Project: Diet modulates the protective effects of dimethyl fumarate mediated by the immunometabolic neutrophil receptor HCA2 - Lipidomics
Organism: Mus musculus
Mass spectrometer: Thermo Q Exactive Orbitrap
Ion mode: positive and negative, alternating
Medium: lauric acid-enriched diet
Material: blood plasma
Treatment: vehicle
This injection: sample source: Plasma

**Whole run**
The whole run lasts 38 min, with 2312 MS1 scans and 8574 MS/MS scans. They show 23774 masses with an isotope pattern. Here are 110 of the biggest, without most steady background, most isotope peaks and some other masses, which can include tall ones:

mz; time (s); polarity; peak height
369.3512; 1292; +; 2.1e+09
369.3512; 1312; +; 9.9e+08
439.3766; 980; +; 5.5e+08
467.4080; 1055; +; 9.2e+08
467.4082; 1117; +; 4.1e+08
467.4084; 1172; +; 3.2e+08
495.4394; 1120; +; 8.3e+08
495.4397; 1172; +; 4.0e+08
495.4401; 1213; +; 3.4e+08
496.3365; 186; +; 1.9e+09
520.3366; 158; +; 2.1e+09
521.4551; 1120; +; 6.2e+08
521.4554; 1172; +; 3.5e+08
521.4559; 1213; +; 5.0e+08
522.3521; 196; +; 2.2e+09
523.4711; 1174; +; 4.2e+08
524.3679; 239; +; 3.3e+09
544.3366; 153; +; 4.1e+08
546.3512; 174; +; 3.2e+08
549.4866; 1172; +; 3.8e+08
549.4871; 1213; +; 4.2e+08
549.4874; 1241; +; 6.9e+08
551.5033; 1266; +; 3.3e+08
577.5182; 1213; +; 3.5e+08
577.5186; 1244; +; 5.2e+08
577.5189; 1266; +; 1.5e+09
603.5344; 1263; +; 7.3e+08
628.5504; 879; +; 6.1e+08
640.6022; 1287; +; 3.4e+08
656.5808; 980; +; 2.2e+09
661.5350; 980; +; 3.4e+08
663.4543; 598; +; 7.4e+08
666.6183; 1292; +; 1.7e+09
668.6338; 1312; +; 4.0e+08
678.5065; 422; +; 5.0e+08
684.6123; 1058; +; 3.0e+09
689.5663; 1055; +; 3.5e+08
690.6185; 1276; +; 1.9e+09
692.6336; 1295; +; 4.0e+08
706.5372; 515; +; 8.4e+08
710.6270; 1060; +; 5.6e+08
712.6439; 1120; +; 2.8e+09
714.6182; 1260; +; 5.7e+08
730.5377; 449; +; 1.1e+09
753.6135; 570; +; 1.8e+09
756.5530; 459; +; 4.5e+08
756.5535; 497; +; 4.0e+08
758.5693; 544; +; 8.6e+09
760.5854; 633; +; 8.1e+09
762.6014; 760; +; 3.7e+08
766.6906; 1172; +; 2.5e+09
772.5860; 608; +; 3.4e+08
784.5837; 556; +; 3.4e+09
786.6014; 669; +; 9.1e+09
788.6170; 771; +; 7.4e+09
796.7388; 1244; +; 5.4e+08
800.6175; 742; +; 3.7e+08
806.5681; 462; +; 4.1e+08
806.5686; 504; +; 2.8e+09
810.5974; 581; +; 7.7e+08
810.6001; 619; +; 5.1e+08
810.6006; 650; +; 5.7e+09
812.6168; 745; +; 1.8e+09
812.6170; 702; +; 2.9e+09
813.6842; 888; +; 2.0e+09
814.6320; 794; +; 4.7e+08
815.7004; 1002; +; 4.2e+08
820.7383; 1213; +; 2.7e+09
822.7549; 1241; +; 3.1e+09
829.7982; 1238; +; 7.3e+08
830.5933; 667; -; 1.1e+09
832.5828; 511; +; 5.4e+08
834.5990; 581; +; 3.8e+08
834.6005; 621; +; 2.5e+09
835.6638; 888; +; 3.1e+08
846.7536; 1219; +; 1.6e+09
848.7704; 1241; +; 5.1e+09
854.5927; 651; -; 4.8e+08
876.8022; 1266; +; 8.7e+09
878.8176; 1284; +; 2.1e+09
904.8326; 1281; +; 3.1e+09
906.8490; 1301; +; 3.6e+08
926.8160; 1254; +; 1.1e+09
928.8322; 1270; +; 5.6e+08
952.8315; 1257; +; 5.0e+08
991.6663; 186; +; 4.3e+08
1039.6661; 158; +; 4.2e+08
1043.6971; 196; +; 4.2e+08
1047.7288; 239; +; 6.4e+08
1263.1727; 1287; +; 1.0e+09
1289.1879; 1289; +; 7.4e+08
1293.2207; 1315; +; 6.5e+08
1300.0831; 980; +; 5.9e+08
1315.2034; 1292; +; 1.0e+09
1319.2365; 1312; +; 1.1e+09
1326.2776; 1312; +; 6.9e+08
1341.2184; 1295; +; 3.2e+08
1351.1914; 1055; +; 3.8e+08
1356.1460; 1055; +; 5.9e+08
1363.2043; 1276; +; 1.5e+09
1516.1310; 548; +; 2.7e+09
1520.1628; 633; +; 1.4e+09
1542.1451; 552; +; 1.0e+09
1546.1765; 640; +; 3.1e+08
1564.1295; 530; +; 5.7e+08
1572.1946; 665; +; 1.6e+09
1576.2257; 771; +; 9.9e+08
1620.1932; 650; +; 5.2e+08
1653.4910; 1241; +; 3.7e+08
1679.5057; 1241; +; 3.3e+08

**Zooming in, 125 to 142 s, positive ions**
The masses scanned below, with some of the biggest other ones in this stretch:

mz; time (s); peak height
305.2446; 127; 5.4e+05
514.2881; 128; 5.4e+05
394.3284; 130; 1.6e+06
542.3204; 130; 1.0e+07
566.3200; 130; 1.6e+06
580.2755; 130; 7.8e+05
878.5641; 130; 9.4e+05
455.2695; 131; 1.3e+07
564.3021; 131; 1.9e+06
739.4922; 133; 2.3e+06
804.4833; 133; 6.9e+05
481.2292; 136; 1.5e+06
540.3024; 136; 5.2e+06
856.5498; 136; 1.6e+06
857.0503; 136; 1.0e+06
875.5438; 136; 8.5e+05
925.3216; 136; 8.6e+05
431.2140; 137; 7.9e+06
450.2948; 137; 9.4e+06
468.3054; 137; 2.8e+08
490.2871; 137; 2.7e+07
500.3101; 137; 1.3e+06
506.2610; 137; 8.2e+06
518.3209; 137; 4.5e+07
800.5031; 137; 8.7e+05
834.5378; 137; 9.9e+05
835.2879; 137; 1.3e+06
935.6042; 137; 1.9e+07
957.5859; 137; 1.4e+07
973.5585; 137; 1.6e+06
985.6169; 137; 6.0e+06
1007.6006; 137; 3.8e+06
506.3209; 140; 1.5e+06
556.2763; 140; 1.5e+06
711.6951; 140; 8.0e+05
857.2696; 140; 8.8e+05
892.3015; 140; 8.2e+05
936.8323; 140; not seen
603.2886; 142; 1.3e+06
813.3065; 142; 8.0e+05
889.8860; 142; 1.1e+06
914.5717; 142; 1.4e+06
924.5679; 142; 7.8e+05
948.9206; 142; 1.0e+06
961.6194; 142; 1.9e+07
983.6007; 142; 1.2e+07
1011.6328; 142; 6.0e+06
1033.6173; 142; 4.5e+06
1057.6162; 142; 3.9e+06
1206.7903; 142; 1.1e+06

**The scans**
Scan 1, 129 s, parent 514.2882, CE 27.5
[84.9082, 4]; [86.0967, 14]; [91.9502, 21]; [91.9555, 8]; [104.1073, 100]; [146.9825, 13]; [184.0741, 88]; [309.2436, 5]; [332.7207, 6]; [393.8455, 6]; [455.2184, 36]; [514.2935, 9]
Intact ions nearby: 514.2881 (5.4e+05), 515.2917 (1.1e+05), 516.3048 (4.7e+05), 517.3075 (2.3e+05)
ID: A weak lead: LPC 16:2, C24H46NO7P, [M+Na]+. (p = 0.59).
Peaks: 86.0967 = C5H12N+ | 104.1073 = C5H14NO+ | 146.9825 = C2H5NaO4P+ | 455.2184 = C21H37NaO7P+ (C3H9N lost) | 514.2935 = C24H46NNaO7P+ precursor

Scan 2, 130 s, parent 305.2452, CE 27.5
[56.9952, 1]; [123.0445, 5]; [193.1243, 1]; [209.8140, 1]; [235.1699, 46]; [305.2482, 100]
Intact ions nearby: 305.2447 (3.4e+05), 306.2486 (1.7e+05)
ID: Best ion formula, uncertain: C20H33O2+. This scan alone may not settle the call. (p = 0.76).
Peaks: 123.0445 = C7H7O2+ | 235.1699 = C15H23O2+ (C5H10 lost) | 305.2482 = C20H33O2+ precursor

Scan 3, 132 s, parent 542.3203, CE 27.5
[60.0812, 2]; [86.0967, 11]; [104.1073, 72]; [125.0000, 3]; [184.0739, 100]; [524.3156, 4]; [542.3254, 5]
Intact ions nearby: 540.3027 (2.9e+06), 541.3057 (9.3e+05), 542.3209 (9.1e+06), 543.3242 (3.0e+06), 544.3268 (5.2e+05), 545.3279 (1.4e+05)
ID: [M+H]+ of LPC 20:5, C28H48NO7P; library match, given at the level the spectrum supports. The chain is known only by its carbons and double bonds.
Peaks: 60.0812 = C3H10N+ | 86.0967 = C5H12N+ | 104.1073 = C5H14NO+ | 125.0000 = C2H6O4P+ | 184.0739 = C5H15NO4P+ | 524.3156 = C28H47NO6P+ (H2O lost) | 542.3254 = C28H49NO7P+ precursor

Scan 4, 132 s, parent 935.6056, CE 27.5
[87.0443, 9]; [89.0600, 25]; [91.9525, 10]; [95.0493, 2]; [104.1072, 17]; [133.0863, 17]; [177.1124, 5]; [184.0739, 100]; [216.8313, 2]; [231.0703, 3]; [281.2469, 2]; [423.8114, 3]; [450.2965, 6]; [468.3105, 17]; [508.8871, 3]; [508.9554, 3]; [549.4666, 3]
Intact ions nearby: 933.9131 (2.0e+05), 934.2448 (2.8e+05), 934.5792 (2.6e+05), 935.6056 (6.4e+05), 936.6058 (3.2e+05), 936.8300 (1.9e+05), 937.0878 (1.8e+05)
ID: Likely the lipid LPC 14:0 (C22H46NO7P, [2M+H]+). Another ion of the same compound would help confirm this. (p = 0.87).
Peaks: 87.0443 = C4H7O2+ | 89.0600 = C4H9O2+ | 104.1072 = C5H14NO+ | 133.0863 = C6H13O3+ | 177.1124 = C8H17O4+ | 184.0739 = C5H15NO4P+

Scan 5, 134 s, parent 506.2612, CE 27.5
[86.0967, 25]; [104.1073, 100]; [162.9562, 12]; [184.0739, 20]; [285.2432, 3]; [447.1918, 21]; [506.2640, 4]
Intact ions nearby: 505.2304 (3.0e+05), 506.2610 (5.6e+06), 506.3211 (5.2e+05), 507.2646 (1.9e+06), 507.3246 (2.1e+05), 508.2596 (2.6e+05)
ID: A weak lead: LPC 14:0, C22H46NO7P, [M+K]+. This scan alone may not settle the call. (p = 0.59).
Peaks: 86.0967 = C5H12N+ | 104.1073 = C5H14NO+ | 162.9562 = C2H5KO4P+ | 447.1918 = C19H37KO7P+ (C3H9N lost) | 506.2640 = C22H46KNO7P+ precursor

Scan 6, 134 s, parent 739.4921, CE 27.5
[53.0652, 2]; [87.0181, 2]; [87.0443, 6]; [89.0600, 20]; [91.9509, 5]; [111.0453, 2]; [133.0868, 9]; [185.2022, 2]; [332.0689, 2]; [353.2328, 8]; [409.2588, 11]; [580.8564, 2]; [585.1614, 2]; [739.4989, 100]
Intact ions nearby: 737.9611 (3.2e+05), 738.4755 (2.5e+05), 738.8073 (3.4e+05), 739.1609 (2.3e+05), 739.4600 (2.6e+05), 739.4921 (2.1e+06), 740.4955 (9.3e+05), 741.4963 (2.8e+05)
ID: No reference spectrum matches. No formula scored well. Low-mass fragments fit 111.0453 C6H7O2+, 89.0600 C4H9O2+, 87.0443 C4H7O2+.

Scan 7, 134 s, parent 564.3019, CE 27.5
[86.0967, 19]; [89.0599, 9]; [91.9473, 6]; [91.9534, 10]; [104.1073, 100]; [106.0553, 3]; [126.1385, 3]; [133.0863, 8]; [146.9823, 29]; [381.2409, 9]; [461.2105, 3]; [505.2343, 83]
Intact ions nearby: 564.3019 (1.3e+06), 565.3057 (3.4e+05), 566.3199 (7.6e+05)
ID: Comes out with scan 3, and the two masses fit one molecule, C28H48NO7P, as [M+H]+ there and [M+Na]+ here. A weak lead: LPC 20:5, C28H48NO7P, [M+Na]+. (p = 0.65).
Peaks: 86.0967 = C5H12N+ | 104.1073 = C5H14NO+ | 146.9823 = C2H5NaO4P+ | 505.2343 = C25H39NaO7P+ (C3H9N lost)

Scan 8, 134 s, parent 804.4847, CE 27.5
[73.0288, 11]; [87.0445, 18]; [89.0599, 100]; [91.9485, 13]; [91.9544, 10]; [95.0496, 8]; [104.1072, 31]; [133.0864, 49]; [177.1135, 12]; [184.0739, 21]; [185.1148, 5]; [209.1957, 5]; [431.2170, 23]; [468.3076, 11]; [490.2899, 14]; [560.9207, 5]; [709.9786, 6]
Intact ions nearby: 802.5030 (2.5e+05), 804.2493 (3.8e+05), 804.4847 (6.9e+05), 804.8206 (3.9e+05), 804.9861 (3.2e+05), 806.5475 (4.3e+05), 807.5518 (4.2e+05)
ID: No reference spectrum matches. No formula scored well. Low-mass fragments fit 104.1072 C5H14NO+, 89.0599 C4H9O2+, 87.0445 C4H7O2+, 73.0288 C3H5O2+. The spectrum may be mixed.

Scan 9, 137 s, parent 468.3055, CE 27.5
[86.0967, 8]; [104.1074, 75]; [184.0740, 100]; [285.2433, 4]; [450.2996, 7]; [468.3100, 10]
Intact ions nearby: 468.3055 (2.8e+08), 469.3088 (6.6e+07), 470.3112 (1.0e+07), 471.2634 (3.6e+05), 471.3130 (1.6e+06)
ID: Comes out with scan 4, and together they fit one molecule, C22H46NO7P, as [2M+H]+ there and [M+H]+ here. Fragments are those of a lysophosphatidylcholine. Mass fits LPC 14:0, C22H46NO7P, as [M+H]+.
Peaks: 86.0967 = C5H12N+ | 104.1074 = C5H14NO+ | 184.0740 = C5H15NO4P+ | 450.2996 = C22H45NO6P+ (H2O lost) | 468.3100 = C22H47NO7P+ precursor

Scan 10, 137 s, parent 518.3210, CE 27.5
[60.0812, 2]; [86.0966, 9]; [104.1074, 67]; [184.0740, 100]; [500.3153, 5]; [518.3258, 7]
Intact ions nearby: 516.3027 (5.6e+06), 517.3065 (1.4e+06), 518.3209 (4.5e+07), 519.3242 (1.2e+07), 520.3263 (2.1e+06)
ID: Fragments are those of a lysophosphatidylcholine. Mass fits LPC 18:3, C26H48NO7P, as [M+H]+.
Peaks: 86.0966 = C5H12N+ | 104.1074 = C5H14NO+ | 184.0740 = C5H15NO4P+ | 500.3153 = C26H47NO6P+ (H2O lost) | 518.3258 = C26H49NO7P+ precursor

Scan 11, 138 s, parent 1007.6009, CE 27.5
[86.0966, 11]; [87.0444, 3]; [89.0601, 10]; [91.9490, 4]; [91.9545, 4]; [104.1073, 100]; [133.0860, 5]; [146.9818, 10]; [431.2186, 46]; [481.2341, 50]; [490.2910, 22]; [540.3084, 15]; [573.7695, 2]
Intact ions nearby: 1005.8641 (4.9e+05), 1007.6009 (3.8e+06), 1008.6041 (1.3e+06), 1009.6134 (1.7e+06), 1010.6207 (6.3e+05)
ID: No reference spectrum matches. No formula scored well. Low-mass fragments fit 104.1073 C5H14NO+, 89.0601 C4H9O2+, 86.0966 C5H12N+.

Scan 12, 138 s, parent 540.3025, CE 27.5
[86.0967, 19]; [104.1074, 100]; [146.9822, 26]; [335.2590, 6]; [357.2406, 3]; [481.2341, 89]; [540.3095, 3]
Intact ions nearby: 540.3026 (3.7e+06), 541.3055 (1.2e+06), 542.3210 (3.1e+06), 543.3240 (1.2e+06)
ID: Elutes with scan 10, and together they fit one molecule, C26H48NO7P, as [M+H]+ there and [M+Na]+ here. The ion is then C26H48NNaO7P+.
Peaks: 86.0967 = C5H12N+ | 104.1074 = C5H14NO+ | 146.9822 = C2H5NaO4P+ | 481.2341 = C23H39NaO7P+ (C3H9N lost) | 540.3095 = C26H48NNaO7P+ precursor

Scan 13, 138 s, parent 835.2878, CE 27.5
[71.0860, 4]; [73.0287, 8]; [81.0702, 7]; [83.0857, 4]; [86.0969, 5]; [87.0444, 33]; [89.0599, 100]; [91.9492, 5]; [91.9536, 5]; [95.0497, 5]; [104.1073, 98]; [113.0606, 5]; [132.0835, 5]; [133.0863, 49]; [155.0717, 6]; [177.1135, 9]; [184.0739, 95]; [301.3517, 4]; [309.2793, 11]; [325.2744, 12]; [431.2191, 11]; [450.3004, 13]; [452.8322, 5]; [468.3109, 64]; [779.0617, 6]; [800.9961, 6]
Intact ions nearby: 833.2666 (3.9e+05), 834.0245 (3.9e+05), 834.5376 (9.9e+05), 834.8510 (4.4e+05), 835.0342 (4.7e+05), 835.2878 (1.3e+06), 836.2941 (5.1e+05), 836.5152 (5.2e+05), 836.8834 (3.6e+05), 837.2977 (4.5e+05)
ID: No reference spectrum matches. No formula scored well. Low-mass fragments fit 104.1073 C5H14NO+, 89.0599 C4H9O2+, 87.0444 C4H7O2+, 81.0702 C6H9+, 73.0287 C3H5O2+.

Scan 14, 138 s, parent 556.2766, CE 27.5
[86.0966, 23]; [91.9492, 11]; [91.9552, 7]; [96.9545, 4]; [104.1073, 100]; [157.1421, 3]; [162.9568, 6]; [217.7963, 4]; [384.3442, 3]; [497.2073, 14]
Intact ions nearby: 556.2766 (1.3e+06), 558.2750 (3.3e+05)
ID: Comes out with scan 10, and together they fit one molecule, C26H48NO7P, as [M+H]+ there and [M+K]+ here. Likely the lipid LPC 18:3 (C26H48NO7P, [M+K]+). (p = 0.73).
Peaks: 86.0966 = C5H12N+ | 104.1073 = C5H14NO+ | 162.9568 = C2H5KO4P+ | 497.2073 = C23H39KO7P+ (C3H9N lost)

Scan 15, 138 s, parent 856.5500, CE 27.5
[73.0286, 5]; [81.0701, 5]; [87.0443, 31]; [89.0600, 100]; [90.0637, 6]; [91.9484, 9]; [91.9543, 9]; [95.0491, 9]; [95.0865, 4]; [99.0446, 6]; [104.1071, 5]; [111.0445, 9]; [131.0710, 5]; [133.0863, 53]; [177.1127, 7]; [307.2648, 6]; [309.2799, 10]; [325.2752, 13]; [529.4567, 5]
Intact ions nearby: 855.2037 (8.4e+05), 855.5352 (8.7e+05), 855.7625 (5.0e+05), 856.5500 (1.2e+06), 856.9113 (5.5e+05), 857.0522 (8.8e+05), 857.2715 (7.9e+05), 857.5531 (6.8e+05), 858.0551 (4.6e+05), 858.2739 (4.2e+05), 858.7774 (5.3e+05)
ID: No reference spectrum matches. No formula scored well. Low-mass fragments fit 89.0600 C4H9O2+, 87.0443 C4H7O2+, 81.0701 C6H9+.

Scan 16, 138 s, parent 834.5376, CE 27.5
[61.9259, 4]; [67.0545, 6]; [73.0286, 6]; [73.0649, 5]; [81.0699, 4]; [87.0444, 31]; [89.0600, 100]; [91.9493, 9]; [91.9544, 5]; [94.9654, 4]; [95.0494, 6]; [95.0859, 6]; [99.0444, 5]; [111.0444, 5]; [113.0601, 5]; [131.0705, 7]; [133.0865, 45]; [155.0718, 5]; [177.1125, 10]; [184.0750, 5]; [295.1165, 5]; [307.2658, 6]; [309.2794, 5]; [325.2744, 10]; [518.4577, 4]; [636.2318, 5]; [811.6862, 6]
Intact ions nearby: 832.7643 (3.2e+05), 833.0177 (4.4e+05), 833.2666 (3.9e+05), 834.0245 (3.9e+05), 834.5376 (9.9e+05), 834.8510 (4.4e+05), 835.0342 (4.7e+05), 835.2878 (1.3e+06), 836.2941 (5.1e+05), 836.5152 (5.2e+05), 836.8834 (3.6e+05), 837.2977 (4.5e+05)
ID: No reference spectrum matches. No formula scored well. Low-mass fragments fit 95.0859 C7H11+, 89.0600 C4H9O2+, 87.0444 C4H7O2+, 73.0286 C3H5O2+, 67.0545 C5H7+.

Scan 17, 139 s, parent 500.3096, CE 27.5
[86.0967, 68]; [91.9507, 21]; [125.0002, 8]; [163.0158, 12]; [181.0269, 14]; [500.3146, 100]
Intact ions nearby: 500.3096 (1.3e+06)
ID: Best ion formula, uncertain: C26H47NO6P+. Another ion of the same compound would help confirm this. (p = 0.54).
Peaks: 86.0967 = C5H12N+ | 125.0002 = C2H6O4P+ | 163.0158 = C5H8O4P+ | 181.0269 = C5H10O5P+ | 500.3146 = C26H47NO6P+ precursor

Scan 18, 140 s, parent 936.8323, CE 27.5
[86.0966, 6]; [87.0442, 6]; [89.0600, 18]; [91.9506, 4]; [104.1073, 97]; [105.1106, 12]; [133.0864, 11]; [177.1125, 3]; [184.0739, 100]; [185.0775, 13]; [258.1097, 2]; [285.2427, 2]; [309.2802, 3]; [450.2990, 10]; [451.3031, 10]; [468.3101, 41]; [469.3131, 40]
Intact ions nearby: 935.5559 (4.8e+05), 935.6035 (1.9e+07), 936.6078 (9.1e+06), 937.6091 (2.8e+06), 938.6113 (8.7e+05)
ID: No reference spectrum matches. No formula scored well. Low-mass fragments fit 104.1073 C5H14NO+, 89.0600 C4H9O2+, 87.0442 C4H7O2+, 86.0966 C5H12N+.

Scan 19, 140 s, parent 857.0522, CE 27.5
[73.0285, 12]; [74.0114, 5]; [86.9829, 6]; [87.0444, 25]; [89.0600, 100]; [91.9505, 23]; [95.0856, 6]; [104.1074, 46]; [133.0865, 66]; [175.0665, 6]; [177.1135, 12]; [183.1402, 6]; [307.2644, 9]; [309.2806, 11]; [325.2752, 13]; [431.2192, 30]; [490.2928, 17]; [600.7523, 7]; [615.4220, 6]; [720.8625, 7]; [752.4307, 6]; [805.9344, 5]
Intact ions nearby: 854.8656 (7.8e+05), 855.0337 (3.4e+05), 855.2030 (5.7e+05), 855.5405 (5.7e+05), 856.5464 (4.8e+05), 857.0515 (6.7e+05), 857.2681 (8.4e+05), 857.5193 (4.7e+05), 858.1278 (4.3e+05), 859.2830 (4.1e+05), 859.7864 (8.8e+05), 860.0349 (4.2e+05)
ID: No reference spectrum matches. No formula scored well. Low-mass fragments fit 104.1074 C5H14NO+, 95.0856 C7H11+, 89.0600 C4H9O2+, 87.0444 C4H7O2+, 73.0285 C3H5O2+. The spectrum may be mixed.

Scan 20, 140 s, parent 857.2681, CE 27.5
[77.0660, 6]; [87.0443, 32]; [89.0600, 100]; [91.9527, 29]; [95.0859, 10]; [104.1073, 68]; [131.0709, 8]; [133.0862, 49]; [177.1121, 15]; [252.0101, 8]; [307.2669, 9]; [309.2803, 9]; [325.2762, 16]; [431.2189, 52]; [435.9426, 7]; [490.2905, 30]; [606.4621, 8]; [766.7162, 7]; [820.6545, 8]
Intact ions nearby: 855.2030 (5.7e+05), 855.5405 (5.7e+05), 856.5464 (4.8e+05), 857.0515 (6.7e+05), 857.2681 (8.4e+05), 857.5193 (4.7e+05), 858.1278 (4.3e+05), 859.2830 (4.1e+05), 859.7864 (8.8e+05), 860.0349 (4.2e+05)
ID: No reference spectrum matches. No formula scored well. Low-mass fragments fit 104.1073 C5H14NO+, 95.0859 C7H11+, 89.0600 C4H9O2+, 87.0443 C4H7O2+. The spectrum may be mixed.

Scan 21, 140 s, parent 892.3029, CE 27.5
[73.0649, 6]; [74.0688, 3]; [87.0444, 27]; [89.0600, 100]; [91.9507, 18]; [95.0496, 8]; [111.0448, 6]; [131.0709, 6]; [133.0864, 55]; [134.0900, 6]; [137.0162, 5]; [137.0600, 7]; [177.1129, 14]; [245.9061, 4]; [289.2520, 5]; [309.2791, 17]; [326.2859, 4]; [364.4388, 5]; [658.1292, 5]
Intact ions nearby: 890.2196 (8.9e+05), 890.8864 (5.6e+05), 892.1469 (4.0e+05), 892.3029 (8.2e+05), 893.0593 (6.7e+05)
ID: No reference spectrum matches. No formula scored well. Low-mass fragments fit 89.0600 C4H9O2+, 87.0444 C4H7O2+.

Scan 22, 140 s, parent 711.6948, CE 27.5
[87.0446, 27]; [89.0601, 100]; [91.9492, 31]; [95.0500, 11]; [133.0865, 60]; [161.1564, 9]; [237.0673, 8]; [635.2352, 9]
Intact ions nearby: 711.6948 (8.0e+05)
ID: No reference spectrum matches. No formula scored well. Low-mass fragments fit 89.0601 C4H9O2+, 87.0446 C4H7O2+.

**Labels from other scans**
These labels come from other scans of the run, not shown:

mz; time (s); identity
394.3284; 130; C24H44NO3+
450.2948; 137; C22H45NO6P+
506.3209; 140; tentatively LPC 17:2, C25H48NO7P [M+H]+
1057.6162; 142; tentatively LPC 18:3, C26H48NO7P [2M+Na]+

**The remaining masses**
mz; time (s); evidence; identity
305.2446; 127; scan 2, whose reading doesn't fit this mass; unknown
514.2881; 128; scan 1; tentatively LPC 16:2, C24H46NO7P [M+Na]+
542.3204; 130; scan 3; putatively LPC 20:5, C28H48NO7P [M+H]+
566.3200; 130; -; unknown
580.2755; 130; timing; probably [M+K]+ of the molecule that gives 542.3204 (putatively LPC 20:5)
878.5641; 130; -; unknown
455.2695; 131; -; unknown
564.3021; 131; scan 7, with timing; probably [M+Na]+ of the molecule that gives 542.3204 (putatively LPC 20:5)
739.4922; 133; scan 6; unknown
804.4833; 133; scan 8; unknown
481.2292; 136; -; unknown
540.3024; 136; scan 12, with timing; probably [M+Na]+ of the molecule that gives 518.3209 (LPC 18:3)
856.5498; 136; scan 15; unknown
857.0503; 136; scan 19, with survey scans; probably an isotope peak of 856.5498
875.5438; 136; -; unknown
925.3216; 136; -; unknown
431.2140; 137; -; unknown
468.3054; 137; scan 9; LPC 14:0, C22H46NO7P [M+H]+
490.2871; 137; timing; probably [M+Na]+ of the molecule that gives 468.3054 (LPC 14:0)
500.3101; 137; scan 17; tentatively C26H47NO6P+
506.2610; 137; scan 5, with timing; probably [M+K]+ of the molecule that gives 468.3054 (LPC 14:0)
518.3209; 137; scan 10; LPC 18:3, C26H48NO7P [M+H]+
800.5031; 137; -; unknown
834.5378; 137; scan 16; unknown
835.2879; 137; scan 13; unknown
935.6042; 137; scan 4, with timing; probably [2M+H]+ of the molecule that gives 468.3054 (LPC 14:0)
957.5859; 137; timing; probably [2M+Na]+ of the molecule that gives 468.3054 (LPC 14:0)
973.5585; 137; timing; probably [2M+K]+ of the molecule that gives 468.3054 (LPC 14:0)
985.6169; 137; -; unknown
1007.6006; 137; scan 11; unknown
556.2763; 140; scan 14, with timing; probably [M+K]+ of the molecule that gives 518.3209 (LPC 18:3)
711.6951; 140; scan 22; unknown
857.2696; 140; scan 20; unknown
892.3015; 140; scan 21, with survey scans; probably an isotope peak of 891.7975
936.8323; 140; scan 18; unknown
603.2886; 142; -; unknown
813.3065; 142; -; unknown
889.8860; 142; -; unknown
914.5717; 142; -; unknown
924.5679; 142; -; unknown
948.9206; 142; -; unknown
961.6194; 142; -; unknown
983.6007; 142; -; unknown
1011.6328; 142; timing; probably [2M+H]+ of the molecule that gives 506.3209 (tentatively LPC 17:2)
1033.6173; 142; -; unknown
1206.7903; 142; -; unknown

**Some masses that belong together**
- At 130 s, 3 masses probably come from one molecule, putatively LPC 20:5 (C28H48NO7P): 542.3204 [M+H]+, 564.3021 [M+Na]+ and 580.2755 [M+K]+.
- At 137 s, 6 masses probably come from one molecule, LPC 14:0 (C22H46NO7P): 468.3054 [M+H]+, 490.2871 [M+Na]+, 506.2610 [M+K]+, 935.6042 [2M+H]+, 957.5859 [2M+Na]+ and 973.5585 [2M+K]+.
- At 137 s, 3 masses probably come from one molecule, LPC 18:3 (C26H48NO7P): 518.3209 [M+H]+, 540.3024 [M+Na]+ and 556.2763 [M+K]+.
- At 140 s, 2 masses probably come from one molecule, tentatively LPC 17:2 (C25H48NO7P): 506.3209 [M+H]+ and 1011.6328 [2M+H]+.